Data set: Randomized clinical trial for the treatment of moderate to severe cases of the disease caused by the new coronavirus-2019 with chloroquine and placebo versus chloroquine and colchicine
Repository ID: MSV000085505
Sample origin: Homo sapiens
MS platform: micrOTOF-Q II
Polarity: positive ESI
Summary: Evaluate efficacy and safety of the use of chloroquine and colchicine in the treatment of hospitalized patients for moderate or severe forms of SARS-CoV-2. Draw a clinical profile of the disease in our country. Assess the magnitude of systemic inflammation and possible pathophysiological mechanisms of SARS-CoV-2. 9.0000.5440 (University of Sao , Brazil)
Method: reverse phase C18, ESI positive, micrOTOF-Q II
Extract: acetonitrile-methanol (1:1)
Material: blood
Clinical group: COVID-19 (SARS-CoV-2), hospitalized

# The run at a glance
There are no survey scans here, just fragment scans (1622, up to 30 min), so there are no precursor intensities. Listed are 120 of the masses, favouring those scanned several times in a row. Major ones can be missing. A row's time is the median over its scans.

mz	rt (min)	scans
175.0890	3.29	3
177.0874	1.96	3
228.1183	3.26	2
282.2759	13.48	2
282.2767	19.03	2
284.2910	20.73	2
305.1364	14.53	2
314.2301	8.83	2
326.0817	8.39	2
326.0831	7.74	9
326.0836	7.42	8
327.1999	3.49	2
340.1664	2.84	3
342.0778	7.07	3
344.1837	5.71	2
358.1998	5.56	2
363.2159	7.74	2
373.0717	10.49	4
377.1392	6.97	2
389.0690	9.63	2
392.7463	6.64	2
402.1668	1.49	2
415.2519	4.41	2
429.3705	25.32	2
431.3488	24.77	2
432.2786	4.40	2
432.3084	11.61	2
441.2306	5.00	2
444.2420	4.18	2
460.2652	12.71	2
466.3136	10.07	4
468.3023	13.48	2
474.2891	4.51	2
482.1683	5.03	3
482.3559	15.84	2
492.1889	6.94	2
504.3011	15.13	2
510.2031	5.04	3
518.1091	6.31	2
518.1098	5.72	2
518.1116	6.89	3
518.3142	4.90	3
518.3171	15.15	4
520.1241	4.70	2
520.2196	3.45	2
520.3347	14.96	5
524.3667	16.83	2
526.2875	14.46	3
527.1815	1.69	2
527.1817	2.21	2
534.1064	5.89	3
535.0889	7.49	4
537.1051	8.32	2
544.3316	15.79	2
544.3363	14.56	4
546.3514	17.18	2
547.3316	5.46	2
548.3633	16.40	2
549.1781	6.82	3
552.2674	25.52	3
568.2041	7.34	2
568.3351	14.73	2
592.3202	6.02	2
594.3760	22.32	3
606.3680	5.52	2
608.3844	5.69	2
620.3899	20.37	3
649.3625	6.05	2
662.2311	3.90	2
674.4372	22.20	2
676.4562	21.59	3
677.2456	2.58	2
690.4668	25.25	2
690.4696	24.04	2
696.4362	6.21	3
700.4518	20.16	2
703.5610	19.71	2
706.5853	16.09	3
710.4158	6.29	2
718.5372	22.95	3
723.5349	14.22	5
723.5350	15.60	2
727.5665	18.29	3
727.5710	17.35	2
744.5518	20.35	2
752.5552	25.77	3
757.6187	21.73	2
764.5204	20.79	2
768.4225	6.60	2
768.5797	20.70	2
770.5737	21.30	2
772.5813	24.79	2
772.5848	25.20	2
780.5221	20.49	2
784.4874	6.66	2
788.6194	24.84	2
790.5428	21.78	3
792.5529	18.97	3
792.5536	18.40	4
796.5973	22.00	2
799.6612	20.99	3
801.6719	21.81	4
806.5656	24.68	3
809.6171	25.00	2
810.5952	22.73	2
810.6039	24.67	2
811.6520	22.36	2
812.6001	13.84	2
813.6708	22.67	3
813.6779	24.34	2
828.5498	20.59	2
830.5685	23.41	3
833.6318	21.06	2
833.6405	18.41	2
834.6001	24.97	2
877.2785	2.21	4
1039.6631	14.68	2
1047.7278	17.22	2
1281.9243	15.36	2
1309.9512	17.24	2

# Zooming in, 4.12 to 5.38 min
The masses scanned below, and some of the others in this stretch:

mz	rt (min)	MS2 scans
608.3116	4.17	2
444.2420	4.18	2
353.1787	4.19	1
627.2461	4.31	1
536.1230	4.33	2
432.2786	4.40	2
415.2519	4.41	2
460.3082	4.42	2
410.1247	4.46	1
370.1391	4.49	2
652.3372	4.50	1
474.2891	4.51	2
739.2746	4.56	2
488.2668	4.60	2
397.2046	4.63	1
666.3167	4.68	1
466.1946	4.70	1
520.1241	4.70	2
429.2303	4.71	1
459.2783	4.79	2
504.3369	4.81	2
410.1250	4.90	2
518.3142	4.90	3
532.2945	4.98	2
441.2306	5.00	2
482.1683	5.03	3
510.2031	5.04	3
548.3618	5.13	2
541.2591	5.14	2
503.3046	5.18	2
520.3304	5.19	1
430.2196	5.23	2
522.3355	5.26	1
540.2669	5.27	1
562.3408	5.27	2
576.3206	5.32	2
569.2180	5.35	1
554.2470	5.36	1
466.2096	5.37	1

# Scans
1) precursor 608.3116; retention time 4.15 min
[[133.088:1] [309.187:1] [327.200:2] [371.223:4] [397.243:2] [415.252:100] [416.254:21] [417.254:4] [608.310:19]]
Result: Ion C24H50NO16+, likely [M+NH4]+ of C24H46O16; structure open. (p = 0.95).
Possible structures for C24H46O16 [M+NH4]+ (probability):
O=C(O)C1OC(OCCOCCOCCOCCOCCOCCOCCOCCOCCO)C(O)C(O)C1O (in silico): 0.19
other: 0.81
Annotated peaks:
608.310 C24H50NO16+ (precursor)
415.252 C18H39O10+

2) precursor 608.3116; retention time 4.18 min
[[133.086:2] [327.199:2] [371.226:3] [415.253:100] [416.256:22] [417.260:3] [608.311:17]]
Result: Ion C24H50NO16+, likely [M+NH4]+ of C24H46O16; structure open. (p = 0.95).
Possible structures for C24H46O16 [M+NH4]+ (probability):
O=C(O)C1OC(OCCOCCOCCOCCOCCOCCOCCOCCOCCO)C(O)C(O)C1O (in silico): 0.19
other: 0.81
Annotated peaks:
608.311 C24H50NO16+ (precursor)
415.253 C18H39O10+

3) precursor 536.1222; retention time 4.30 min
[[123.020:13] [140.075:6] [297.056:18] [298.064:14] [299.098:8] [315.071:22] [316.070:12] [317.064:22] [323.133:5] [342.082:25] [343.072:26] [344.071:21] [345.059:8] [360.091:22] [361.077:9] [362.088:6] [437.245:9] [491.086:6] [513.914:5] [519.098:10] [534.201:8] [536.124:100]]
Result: Level 4: C14H27N5O15P+.
Annotated peaks:
536.124 C14H27N5O15P+ (precursor)
519.098 C14H24N4O15P+
360.091 C8H19N5O9P+

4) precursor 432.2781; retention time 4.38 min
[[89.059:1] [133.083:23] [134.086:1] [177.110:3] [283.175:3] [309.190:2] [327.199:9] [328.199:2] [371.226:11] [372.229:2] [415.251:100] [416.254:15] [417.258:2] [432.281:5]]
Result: [M+NH4]+ of C18H38O10, probably Nonaethylene glycol, OCCOCCOCCOCCOCCOCCOCCOCCOCCO. (p = 0.86). Class: Organooxygen compounds.
Possible structures for C18H38O10 [M+NH4]+ (probability):
Nonaethylene glycol, OCCOCCOCCOCCOCCOCCOCCOCCOCCO: 0.86
other: 0.14
Annotated peaks:
432.281 C18H42NO10+ (precursor)
415.251 C18H39O10+
371.226 C16H35O9+
327.199 C14H31O8+

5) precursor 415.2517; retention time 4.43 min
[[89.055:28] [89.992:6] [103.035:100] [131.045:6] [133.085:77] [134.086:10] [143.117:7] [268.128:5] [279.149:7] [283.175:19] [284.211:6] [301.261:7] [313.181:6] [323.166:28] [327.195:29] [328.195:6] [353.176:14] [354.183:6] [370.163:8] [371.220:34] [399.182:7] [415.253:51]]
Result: Elutes with scan 4, and the two masses fit one molecule, C18H38O10, as [M+NH4]+ there and [M+H]+ here. The ion is then C18H39O10+.

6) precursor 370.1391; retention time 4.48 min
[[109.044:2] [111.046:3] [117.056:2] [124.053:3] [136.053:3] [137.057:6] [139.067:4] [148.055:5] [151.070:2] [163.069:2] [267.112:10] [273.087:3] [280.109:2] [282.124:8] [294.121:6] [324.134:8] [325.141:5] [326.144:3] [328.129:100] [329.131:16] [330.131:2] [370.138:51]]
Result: Ion C16H21FN3O6+, likely [M+H]+ of C16H20FN3O6; structure open. (p = 0.96). Class: Azolidines.
Possible structures for C16H20FN3O6 [M+H]+ (probability):
CC(=O)NCC1CN(c2ccc(NCCOCC(=O)O)c(F)c2)C(=O)O1: 0.35
CC(=O)NCC1CN(c2ccc(N(CCO)CC(=O)O)c(F)c2)C(=O)O1: 0.04
other: 0.61
Annotated peaks:
370.138 C16H21FN3O6+ (precursor)
328.129 C14H19FN3O5+
325.141 C15H21N2O6+
324.134 C15H19FN3O4+
267.112 C13H16FN2O3+
148.055 C9H7FN+
137.057 C3H9N2O4+

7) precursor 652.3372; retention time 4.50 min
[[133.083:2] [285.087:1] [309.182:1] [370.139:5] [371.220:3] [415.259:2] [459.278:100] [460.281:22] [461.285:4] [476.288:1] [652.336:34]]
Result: Ion C26H54NO17+, likely [M+NH4]+ of C26H50O17; structure open. (p = 0.70).
Possible structures for C26H50O17 [M+NH4]+ (probability):
O=C(O)C1OC(OCCOCCOCCOCCOCCOCCOCCOCCOCCOCCO)C(O)C(O)C1O (in silico): 0.20
other: 0.80
Annotated peaks:
652.336 C26H54NO17+ (precursor)
459.278 C20H43O11+

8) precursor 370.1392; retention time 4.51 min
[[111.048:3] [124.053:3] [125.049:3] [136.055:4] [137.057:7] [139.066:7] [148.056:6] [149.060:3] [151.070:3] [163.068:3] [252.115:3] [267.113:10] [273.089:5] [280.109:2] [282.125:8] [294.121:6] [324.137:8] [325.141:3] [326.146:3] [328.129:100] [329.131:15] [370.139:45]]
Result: Ion C16H21FN3O6+, likely [M+H]+ of C16H20FN3O6; structure open. (p = 0.95).
Possible structures for C16H20FN3O6 [M+H]+ (probability):
CC(=O)NCC1CN(c2ccc(NCCOCC(=O)O)c(F)c2)C(=O)O1: 0.35
CC(=O)NCC1CN(c2ccc(N(CCO)CC(=O)O)c(F)c2)C(=O)O1: 0.04
other: 0.61
Annotated peaks:
370.139 C16H21FN3O6+ (precursor)
328.129 C14H19FN3O5+
324.137 C15H19FN3O4+
273.089 C11H14FN2O5+
267.113 C13H16FN2O3+
148.056 C9H7FN+
139.066 C7H8FN2+
136.055 C8H7FN+

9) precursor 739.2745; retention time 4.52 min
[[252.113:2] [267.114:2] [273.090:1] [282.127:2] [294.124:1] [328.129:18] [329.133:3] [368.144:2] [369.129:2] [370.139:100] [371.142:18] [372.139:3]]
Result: Appears at about the same time as scan 6, and the two masses fit one molecule, C16H20FN3O6, as [M+H]+ there and [2M+H]+ here. So this ion is probably C32H41F2N6O12+.

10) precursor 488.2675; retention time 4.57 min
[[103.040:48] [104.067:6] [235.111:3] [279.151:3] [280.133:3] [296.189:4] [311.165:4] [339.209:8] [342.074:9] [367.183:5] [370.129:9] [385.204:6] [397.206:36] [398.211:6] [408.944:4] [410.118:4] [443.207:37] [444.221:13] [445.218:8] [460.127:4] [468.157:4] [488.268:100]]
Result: Losses from the precursor: C2H7N to 443.207, C3H9NO2 to 397.206.

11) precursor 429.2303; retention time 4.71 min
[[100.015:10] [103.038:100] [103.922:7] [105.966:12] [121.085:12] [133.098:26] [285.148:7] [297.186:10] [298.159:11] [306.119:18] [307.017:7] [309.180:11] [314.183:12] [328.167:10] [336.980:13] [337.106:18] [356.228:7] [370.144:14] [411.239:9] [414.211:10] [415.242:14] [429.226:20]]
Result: Fragments with one fitting formula: 121.085 C5H13O3+, 103.038 C4H7O3+.

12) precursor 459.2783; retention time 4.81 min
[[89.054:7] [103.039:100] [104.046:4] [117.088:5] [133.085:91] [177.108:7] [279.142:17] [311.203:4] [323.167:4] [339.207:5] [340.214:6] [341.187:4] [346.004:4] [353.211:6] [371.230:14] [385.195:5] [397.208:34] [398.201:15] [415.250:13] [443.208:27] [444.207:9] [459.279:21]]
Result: [M+H]+ of C20H42O11; best candidate, uncertain: decaethylene glycol, OCCOCCOCCOCCOCCOCCOCCOCCOCCOCCO. (p = 0.61).
Possible structures for C20H42O11 [M+H]+ (probability):
decaethylene glycol, OCCOCCOCCOCCOCCOCCOCCOCCOCCOCCO: 0.61
other: 0.39
Annotated peaks:
459.279 C20H43O11+ (precursor)
415.250 C18H39O10+
397.208 C17H33O10+
133.085 C6H13O3+
103.039 C4H7O3+

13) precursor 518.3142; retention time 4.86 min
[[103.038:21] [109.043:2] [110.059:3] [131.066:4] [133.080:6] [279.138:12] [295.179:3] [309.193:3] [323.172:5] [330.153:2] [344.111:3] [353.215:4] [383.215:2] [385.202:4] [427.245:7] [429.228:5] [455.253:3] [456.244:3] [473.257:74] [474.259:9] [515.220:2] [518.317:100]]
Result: Losses from the precursor: C2H7N to 473.257. Fragments with one fitting formula: 103.038 C4H7O3+.

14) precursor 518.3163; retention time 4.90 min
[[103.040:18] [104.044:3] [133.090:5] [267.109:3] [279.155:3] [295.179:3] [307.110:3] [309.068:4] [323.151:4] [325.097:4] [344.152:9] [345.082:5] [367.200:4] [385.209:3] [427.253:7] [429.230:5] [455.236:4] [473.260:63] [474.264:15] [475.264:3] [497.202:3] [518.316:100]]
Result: Losses from the precursor: C2H7N to 473.260, C3H9NO2 to 427.253.

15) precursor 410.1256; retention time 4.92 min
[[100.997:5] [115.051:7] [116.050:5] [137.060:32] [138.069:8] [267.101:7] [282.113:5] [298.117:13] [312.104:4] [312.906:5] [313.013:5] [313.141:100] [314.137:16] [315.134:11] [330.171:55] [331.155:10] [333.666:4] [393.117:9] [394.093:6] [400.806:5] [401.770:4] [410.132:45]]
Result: Losses from the precursor: SO3 to 330.171.

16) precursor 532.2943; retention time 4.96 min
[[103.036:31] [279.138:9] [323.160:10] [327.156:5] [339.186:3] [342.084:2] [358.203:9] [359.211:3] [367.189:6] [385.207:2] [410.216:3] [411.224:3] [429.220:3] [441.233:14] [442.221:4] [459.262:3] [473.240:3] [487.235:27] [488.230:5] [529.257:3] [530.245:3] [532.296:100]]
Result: Losses from the precursor: C2H7N to 487.235, C3H9NO2 to 441.233.

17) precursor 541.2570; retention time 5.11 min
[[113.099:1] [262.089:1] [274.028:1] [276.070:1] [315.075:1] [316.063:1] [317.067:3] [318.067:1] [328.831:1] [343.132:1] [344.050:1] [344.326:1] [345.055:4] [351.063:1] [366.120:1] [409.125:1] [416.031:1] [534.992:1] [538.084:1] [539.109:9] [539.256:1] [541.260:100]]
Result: Tentative composition C22H46KO12+. Another ion of the same compound would help confirm this.

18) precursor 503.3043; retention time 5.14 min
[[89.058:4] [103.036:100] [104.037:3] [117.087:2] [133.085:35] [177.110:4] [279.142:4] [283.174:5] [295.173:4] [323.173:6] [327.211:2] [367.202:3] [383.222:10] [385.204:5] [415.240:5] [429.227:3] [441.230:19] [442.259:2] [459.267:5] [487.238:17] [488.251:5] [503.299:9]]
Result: Composition C22H47O12+; not identified further. A better scan would help confirm this. Some main peaks are unassigned, so the spectrum may be mixed.

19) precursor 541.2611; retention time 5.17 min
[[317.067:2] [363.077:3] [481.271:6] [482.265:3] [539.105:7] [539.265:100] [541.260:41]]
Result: Tentative composition C22H46KO12+. Another ion of the same compound would help confirm this. Some main peaks are unassigned, so the spectrum may be mixed.

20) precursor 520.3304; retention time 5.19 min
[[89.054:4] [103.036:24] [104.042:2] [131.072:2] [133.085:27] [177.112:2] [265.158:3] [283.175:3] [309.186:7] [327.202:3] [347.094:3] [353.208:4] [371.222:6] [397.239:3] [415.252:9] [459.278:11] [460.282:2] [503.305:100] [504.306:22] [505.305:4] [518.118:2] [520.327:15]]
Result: Tentative composition C22H50NO12+. Another ion of the same compound would help confirm this. (p = 0.88).
Annotated peaks:
520.327 C22H50NO12+ (precursor)
503.305 C22H47O12+
459.278 C20H43O11+
415.252 C18H39O10+
133.085 C6H13O3+

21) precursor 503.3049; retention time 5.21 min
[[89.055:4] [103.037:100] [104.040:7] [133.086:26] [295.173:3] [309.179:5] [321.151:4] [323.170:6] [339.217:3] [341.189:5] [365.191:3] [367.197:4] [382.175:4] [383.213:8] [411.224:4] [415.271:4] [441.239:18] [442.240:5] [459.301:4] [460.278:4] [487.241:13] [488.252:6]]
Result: Composition C22H47O12+; not identified further. A better scan would help confirm this. Some main peaks are unassigned, so the spectrum may be mixed.

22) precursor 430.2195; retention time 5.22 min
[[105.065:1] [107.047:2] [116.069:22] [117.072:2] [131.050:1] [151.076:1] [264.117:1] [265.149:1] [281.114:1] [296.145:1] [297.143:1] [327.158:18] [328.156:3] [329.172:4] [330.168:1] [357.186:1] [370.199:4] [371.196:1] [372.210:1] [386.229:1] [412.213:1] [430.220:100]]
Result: Losses from the precursor: C2H4O2 to 370.199. Fragments with one fitting formula: 116.069 C5H10NO2+.

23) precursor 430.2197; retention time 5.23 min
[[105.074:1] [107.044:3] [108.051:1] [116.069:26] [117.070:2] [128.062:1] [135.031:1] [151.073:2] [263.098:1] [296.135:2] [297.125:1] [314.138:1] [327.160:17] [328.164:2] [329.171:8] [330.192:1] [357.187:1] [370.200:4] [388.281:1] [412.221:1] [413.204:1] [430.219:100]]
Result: Losses from the precursor: C2H4O2 to 370.200. Fragments with one fitting formula: 116.069 C5H10NO2+.

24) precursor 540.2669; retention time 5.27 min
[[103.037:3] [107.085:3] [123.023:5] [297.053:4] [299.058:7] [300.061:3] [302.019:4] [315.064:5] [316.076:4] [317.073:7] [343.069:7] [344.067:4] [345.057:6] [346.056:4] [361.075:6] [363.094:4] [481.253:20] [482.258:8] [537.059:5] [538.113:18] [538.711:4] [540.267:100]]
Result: Fragments with one fitting formula: 107.085 C8H11+, 103.037 C4H7O3+.

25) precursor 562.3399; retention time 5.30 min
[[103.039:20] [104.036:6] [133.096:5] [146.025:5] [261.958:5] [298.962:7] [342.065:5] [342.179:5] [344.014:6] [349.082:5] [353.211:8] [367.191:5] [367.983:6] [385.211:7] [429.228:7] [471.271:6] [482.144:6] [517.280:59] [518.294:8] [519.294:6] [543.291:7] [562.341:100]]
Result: Losses from the precursor: C2H7N to 517.280. Fragments with one fitting formula: 133.096 C5H13N2O2+.

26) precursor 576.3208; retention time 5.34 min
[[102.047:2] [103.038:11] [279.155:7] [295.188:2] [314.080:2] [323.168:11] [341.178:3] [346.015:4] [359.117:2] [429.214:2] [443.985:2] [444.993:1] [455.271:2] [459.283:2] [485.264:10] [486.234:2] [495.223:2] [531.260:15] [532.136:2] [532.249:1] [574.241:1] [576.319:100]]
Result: Losses from the precursor: C2H7N to 531.260. Fragments with one fitting formula: 103.038 C4H7O3+.

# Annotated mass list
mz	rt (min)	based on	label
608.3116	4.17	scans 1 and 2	probably C24H46O16 [M+NH4]+
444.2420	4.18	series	likely a PEG-type polymer or detergent, one of a series with steps of C2H4O
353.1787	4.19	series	likely a PEG-type polymer or detergent, one of a series with steps of C2H4O
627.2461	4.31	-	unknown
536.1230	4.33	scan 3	C14H27N5O15P+
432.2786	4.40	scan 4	likely Nonaethylene glycol, C18H38O10 [M+NH4]+, usually a lab contaminant
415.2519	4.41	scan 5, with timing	probably [M+H]+ of the molecule that gives 432.2786 (likely Nonaethylene glycol), usually a lab contaminant
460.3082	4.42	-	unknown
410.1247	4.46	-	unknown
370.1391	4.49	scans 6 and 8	probably C16H20FN3O6 [M+H]+
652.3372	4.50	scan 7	probably C26H50O17 [M+NH4]+
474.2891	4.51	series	likely a PEG-type polymer or detergent, one of a series with steps of C2H4O
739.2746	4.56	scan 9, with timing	probably [2M+H]+ of the molecule that gives 370.1391 (C16H20FN3O6)
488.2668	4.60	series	likely a PEG-type polymer or detergent, one of a series with steps of C2H4O
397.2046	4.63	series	likely a PEG-type polymer or detergent, one of a series with steps of C2H4O
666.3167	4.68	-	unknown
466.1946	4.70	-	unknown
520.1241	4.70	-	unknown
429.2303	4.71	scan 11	unknown
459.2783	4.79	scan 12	tentatively decaethylene glycol, C20H42O11 [M+H]+, usually a lab contaminant
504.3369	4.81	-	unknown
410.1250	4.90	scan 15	unknown
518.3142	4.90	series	likely a PEG-type polymer or detergent, one of a series with steps of C2H4O
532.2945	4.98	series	likely a PEG-type polymer or detergent, one of a series with steps of C2H4O
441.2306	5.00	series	likely a PEG-type polymer or detergent, one of a series with steps of C2H4O
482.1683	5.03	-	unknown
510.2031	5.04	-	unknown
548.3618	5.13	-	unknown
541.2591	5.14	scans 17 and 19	tentatively C22H46KO12+
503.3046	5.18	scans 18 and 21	probably C22H47O12+ (the spectrum may be mixed)
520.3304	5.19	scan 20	tentatively C22H50NO12+, in a PEG-type series, so probably a contaminant
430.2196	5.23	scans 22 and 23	unknown
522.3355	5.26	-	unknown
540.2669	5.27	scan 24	unknown
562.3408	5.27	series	likely a PEG-type polymer or detergent, one of a series with steps of C2H4O
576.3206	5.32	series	likely a PEG-type polymer or detergent, one of a series with steps of C2H4O
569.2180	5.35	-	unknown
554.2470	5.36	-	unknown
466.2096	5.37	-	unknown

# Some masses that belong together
- At 4.40 min, 2 masses probably come from one molecule, likely Nonaethylene glycol (C18H38O10), usually a lab contaminant: 432.2786 [M+NH4]+ and 415.2519 [M+H]+.
- At 4.49 min, 2 masses probably come from one molecule, C16H20FN3O6: 370.1391 [M+H]+ and 739.2746 [2M+H]+.